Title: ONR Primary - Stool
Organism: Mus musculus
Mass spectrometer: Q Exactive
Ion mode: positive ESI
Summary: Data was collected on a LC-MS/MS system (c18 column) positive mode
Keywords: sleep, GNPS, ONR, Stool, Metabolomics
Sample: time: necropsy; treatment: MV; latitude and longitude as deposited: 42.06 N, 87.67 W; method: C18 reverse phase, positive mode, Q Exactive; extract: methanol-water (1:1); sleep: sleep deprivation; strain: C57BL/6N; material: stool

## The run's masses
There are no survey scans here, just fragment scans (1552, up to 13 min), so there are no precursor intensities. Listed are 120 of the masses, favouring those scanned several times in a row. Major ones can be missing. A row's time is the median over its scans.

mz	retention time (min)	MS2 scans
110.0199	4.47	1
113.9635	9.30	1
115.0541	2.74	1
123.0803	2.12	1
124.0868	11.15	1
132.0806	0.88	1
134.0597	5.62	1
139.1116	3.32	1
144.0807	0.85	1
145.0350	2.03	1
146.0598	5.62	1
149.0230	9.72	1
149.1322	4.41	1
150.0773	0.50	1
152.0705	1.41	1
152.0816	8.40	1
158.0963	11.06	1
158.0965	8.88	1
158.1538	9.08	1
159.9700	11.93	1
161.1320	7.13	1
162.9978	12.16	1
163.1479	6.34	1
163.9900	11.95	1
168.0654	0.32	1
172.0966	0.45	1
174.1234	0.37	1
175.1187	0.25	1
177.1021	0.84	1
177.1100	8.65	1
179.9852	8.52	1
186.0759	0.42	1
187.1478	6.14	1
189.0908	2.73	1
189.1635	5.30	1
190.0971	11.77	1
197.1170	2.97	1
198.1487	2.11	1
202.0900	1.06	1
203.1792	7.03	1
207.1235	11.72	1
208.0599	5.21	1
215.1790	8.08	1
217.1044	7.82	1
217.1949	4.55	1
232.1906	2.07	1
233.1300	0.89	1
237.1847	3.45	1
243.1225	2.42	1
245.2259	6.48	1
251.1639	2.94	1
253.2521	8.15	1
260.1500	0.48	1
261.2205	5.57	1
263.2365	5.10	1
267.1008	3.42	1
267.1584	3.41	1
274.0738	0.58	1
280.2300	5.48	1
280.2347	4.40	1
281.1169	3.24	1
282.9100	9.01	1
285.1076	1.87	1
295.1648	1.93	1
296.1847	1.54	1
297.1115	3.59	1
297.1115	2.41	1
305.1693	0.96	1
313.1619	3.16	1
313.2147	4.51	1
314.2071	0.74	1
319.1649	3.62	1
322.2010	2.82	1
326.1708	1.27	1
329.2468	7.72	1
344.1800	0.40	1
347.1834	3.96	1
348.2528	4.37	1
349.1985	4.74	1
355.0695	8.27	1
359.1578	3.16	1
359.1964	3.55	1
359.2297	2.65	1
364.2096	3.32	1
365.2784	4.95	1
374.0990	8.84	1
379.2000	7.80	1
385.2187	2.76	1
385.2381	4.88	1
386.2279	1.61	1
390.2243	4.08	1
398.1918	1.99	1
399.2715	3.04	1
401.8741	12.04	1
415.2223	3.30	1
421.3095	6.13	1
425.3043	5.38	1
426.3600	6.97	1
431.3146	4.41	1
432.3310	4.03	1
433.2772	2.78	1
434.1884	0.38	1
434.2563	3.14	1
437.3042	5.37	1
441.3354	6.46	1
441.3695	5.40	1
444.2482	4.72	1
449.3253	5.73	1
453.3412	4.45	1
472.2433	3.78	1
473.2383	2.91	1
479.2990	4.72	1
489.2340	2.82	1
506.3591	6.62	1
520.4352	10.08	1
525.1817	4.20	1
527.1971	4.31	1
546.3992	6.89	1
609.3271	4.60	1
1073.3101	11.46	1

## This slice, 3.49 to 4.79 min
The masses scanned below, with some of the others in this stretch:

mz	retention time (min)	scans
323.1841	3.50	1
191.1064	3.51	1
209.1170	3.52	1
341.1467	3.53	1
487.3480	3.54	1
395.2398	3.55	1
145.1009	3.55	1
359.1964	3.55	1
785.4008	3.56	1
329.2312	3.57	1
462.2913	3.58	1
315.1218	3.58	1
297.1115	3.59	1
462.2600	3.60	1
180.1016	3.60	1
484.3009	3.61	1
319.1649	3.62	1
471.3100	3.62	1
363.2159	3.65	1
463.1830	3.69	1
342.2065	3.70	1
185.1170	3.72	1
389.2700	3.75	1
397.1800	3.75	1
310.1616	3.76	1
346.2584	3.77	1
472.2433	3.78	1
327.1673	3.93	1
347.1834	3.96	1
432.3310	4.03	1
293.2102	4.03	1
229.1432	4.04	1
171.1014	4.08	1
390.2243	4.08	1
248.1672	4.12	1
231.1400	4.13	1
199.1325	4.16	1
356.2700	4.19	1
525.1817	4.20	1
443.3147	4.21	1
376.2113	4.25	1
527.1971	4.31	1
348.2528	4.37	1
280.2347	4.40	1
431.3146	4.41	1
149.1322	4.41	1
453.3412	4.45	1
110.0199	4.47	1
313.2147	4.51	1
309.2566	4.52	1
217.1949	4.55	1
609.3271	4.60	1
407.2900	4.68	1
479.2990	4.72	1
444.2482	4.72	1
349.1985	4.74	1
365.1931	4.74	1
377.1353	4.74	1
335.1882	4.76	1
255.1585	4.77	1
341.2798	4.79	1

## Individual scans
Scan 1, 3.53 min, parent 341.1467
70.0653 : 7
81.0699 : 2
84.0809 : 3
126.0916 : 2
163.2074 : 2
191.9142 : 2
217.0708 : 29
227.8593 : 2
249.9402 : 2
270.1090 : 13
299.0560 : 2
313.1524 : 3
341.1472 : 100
Precursor loses CO to 313.1524. Best ion formula, uncertain: C17H22N2NaO4+.

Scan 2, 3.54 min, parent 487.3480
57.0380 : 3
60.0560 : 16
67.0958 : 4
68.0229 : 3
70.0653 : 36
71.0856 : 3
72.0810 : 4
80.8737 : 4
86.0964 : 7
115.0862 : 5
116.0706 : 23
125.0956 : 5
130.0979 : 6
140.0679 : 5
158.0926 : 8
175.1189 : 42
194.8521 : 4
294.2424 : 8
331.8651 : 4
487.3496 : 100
Low-mass fragments fit 116.0706 C5H10NO2+, 115.0862 C5H11N2O+, 86.0964 C5H12N+, 72.0810 C4H10N+, 70.0653 C4H8N+. Ranked ion formulas (unconfirmed): C24H47N4O6+, score 0.22. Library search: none.

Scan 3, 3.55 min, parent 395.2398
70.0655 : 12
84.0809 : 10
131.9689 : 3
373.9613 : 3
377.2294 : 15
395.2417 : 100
Precursor loses H2O to 377.2294. Fragment formulas: 377.2294 C18H29N6O3+, 84.0809 C5H10N+, 70.0655 C4H8N+. Best ion formula, uncertain: C18H31N6O4+.
Chance of each structure for C18H30N6O4 [M+H]+: C=CC=Cc1[nH]c(NCCCC(N)C(=O)O)nc1NCCCCC(N)C(=O)O, p=0.33 | not listed, p=0.67

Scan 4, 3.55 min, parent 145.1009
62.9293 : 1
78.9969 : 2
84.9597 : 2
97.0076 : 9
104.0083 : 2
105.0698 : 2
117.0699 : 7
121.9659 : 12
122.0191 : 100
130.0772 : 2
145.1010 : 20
The ion is C11H13+. A better scan would help confirm this. Much of the strong signal is not assigned to this ion.

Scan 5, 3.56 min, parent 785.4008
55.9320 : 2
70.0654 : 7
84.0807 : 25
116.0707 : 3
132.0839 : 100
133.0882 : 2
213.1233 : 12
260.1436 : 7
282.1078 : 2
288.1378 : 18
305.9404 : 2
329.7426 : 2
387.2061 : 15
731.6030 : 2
Assigned ions: 260.1436 C19H18N+, 132.0839 C6H14NS+, 84.0807 C5H10N+, 70.0654 C4H8N+. Best ion formula, uncertain: C38H57N8O8S+.

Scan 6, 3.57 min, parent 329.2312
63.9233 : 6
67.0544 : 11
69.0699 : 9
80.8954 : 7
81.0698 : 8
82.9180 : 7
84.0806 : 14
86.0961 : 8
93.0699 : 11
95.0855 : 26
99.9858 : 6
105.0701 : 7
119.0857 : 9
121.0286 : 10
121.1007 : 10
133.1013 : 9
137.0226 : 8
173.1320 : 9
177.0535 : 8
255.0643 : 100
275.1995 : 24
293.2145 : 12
Precursor loses 3 H2O to 275.1995. Low-mass fragments fit 121.1007 C9H13+, 95.0855 C7H11+, 93.0699 C7H9+, 84.0806 C5H10N+, 67.0544 C5H7+. Formula: undetermined. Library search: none.

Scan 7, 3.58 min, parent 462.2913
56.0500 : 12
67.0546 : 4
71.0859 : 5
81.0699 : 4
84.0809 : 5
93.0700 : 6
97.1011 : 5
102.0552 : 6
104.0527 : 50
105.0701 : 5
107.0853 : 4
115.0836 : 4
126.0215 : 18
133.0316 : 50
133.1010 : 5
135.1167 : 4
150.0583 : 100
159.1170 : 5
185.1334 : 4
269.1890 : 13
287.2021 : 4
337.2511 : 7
Low-mass fragments fit 159.1170 C12H15+, 102.0552 C4H8NO2+, 97.1011 C7H13+, 93.0700 C7H9+, 56.0500 C3H6N+. Formula: undetermined. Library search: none.

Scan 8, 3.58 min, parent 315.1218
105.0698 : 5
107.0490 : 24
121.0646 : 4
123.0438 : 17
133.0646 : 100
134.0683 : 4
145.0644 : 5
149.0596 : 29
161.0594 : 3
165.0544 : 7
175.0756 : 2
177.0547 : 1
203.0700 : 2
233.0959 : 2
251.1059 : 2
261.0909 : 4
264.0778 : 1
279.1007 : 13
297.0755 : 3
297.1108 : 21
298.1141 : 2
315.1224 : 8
Precursor loses H2O to 297.1108, 2 H2O to 279.1007. Ion C18H19O5+, likely [M+H]+ of C18H18O5; structure open. Likely class: Furanoid lignans.
Chance of each structure for C18H18O5 [M+H]+: 5-Hydroxyenterolactone, O=C1OCC(Cc2cccc(O)c2)C1Cc1cc(O)cc(O)c1, p=0.26 | 4'-Hydroxyenterolactone, O=C1OCC(Cc2ccc(O)c(O)c2)C1Cc1cccc(O)c1, p=0.10 | 4-Hydroxyenterolactone, O=C1OCC(Cc2cccc(O)c2)C1Cc1ccc(O)c(O)c1, p=0.08 | 6'-Hydroxyenterolactone, O=C1OCC(Cc2cc(O)ccc2O)C1Cc1cccc(O)c1, p=0.04 | 6-Hydroxyenterolactone, O=C1OCC(Cc2cccc(O)c2)C1Cc1cc(O)ccc1O, p=0.04 | not listed, p=0.48

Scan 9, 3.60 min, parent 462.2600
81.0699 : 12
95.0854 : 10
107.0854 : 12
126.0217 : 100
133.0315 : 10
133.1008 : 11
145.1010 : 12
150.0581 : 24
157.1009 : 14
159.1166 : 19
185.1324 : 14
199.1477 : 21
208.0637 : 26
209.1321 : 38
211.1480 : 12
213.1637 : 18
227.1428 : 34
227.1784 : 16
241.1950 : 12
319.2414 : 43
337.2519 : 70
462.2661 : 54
Low-mass fragments fit 159.1166 C12H15+, 157.1009 C12H13+, 145.1010 C11H13+, 107.0854 C8H11+, 81.0699 C6H9+. Formula: undetermined. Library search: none.

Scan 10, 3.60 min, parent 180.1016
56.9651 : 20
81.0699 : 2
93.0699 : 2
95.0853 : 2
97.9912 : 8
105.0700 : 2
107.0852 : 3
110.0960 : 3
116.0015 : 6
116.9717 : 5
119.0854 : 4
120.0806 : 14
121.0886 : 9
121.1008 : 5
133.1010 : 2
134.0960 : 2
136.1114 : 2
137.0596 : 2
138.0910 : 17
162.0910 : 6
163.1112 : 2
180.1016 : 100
Precursor loses H2O to 162.0910, C2H2O to 138.0910, CO2 to 136.1114, C2H4O2 to 120.0806. Assigned product ions: 138.0910 C8H12NO+, 120.0806 C8H10N+. The ion is C10H14NO2+.

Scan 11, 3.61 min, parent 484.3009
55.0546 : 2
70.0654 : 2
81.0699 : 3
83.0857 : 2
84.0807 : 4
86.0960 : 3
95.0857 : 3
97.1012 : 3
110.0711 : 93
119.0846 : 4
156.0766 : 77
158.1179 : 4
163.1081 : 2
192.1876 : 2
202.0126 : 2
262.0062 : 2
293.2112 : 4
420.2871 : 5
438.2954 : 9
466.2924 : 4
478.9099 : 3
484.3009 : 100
Fragment formulas: 438.2954 C23H40N3O5+, 420.2871 C23H38N3O4+, 156.0766 C6H10N3O2+, 110.0711 C5H8N3+. Ion C24H42N3O7+, likely [M+H]+ of C24H41N3O7; structure open. Likely class: Carboxylic acids and derivatives.
Chance of each structure for C24H41N3O7 [M+H]+: CC(CCCCCCCCCC(=O)NC(Cc1cnc[nH]1)C(=O)O)OC1OC(C)C(O)CC1O (in silico), p=0.11 | not listed, p=0.89

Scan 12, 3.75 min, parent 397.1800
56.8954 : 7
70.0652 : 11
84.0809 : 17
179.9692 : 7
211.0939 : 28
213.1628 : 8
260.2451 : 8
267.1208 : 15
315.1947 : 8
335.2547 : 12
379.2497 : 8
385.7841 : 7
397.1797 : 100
Low-mass fragments fit 84.0809 C5H10N+, 70.0652 C4H8N+. Formula: undetermined. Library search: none.

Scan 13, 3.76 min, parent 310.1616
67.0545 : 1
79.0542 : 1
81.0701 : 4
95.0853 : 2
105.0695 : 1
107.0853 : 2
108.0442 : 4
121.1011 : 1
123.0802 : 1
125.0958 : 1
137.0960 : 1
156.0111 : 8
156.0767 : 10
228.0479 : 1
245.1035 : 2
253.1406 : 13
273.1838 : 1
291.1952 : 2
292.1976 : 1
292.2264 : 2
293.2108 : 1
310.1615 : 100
The ion is C14H25NNaO5+. Another ion of the same compound would help confirm this.

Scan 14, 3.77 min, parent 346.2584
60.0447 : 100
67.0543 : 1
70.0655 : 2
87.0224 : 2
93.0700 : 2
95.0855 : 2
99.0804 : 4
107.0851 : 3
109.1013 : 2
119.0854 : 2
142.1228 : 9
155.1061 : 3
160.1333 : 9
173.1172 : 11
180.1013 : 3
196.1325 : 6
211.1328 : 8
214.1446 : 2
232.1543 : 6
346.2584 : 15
Best ion formula, uncertain: C18H36NO5+. A better scan would help confirm this.

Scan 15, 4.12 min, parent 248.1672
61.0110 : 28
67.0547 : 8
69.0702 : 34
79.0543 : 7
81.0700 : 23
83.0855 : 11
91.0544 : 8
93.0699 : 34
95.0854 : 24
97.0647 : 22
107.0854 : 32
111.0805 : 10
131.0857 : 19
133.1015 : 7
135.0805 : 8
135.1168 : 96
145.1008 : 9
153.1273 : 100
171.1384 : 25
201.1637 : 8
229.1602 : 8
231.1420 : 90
Fragment formulas: 231.1420 C12H23O2S+, 153.1273 C10H17O+, 135.1168 C10H15+, 69.0702 C5H9+. The ion is C12H26NO2S+.

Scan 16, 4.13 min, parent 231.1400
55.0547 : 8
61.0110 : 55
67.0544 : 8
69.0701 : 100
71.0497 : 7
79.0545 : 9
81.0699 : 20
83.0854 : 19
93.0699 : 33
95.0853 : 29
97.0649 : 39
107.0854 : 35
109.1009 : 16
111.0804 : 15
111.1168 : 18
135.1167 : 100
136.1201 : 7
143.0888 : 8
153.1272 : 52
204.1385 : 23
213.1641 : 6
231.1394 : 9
The ion is C12H23O2S+.

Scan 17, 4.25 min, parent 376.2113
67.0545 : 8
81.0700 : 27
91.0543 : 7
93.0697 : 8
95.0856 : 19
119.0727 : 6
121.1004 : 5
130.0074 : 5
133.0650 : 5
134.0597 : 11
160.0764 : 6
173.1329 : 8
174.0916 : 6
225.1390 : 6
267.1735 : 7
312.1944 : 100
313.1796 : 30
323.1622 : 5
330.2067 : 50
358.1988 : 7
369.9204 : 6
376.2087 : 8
Best ion formula, uncertain: C21H30NO5+.

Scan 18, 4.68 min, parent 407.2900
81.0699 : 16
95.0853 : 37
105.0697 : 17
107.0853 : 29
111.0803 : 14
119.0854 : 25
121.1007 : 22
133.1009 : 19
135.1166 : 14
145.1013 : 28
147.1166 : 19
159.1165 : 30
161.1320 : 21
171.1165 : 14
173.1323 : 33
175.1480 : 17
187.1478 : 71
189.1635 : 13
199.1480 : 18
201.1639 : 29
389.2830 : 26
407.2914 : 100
Level 4: C23H38N2O4 | [M+H]+.

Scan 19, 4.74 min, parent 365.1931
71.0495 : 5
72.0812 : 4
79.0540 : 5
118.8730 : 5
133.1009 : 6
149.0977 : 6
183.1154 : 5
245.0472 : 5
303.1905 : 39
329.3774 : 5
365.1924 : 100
Low-mass fragments fit 133.1009 C10H13+, 79.0540 C6H7+, 72.0812 C4H10N+, 71.0495 C4H7O+. Formula: undetermined. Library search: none.

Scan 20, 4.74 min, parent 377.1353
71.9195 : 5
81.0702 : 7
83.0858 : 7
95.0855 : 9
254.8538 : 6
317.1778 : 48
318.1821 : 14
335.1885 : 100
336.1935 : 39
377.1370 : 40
The ion is C21H22NaO5+. A better scan would help confirm this. Much of the strong signal is not assigned to this ion.

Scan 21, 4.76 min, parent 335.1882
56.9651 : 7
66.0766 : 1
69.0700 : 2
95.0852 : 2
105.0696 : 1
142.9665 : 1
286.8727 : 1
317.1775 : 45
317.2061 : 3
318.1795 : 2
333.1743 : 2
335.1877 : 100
Precursor loses H2O to 317.1775. Best ion formula, uncertain: C19H28ClN2O+. A better scan would help confirm this.

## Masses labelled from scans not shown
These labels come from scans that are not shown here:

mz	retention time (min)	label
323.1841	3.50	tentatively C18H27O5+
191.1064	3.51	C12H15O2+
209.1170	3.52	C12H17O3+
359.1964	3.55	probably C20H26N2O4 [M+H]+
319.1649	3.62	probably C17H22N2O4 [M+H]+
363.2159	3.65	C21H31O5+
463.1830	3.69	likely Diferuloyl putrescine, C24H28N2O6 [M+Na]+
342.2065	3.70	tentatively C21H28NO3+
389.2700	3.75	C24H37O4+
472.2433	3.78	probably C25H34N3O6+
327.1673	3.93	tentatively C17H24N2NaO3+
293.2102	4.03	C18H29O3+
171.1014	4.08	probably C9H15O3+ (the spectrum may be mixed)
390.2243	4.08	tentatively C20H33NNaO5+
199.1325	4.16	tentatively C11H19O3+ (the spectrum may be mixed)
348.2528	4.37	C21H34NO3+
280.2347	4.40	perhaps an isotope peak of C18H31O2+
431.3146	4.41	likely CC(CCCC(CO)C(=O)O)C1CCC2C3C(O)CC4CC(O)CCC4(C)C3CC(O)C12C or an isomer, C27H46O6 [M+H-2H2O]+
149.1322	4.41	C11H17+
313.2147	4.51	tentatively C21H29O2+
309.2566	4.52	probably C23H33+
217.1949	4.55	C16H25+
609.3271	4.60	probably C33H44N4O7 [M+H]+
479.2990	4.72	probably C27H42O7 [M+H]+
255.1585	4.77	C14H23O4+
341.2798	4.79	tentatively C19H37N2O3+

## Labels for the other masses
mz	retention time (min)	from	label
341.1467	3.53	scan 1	tentatively C17H22N2NaO4+
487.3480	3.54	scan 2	unassigned
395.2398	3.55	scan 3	tentatively C18H31N6O4+
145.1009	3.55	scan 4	probably C11H13+ (the spectrum may be mixed)
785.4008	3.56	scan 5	tentatively C38H57N8O8S+
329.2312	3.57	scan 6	unassigned
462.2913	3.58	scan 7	unassigned
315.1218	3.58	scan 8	probably C18H18O5 [M+H]+
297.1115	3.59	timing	probably [M+H-H2O]+ of the molecule that gives 315.1218 (C18H18O5)
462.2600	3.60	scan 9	unassigned
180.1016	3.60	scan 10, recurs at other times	C10H14NO2+ (perhaps background, or a peak's tail)
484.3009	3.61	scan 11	probably C24H41N3O7 [M+H]+
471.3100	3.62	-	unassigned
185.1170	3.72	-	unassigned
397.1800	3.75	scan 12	unassigned
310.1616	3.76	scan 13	probably C14H25NNaO5+
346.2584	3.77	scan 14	tentatively C18H36NO5+
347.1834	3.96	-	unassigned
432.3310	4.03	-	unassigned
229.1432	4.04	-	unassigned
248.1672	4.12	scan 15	C12H26NO2S+
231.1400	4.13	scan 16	C12H23O2S+
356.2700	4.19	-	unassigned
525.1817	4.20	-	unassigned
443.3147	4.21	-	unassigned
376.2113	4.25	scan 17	tentatively C21H30NO5+
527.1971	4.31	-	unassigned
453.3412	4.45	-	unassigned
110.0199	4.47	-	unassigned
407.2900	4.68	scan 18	probably C23H38N2O4 [M+H]+
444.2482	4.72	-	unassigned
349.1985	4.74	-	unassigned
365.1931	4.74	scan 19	unassigned
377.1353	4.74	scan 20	probably C21H22NaO5+ (the spectrum may be mixed)
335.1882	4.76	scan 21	tentatively C19H28ClN2O+

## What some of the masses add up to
- At 3.58 min, 2 masses probably come from one molecule, C18H18O5: 315.1218 [M+H]+ and 297.1115 [M+H-H2O]+.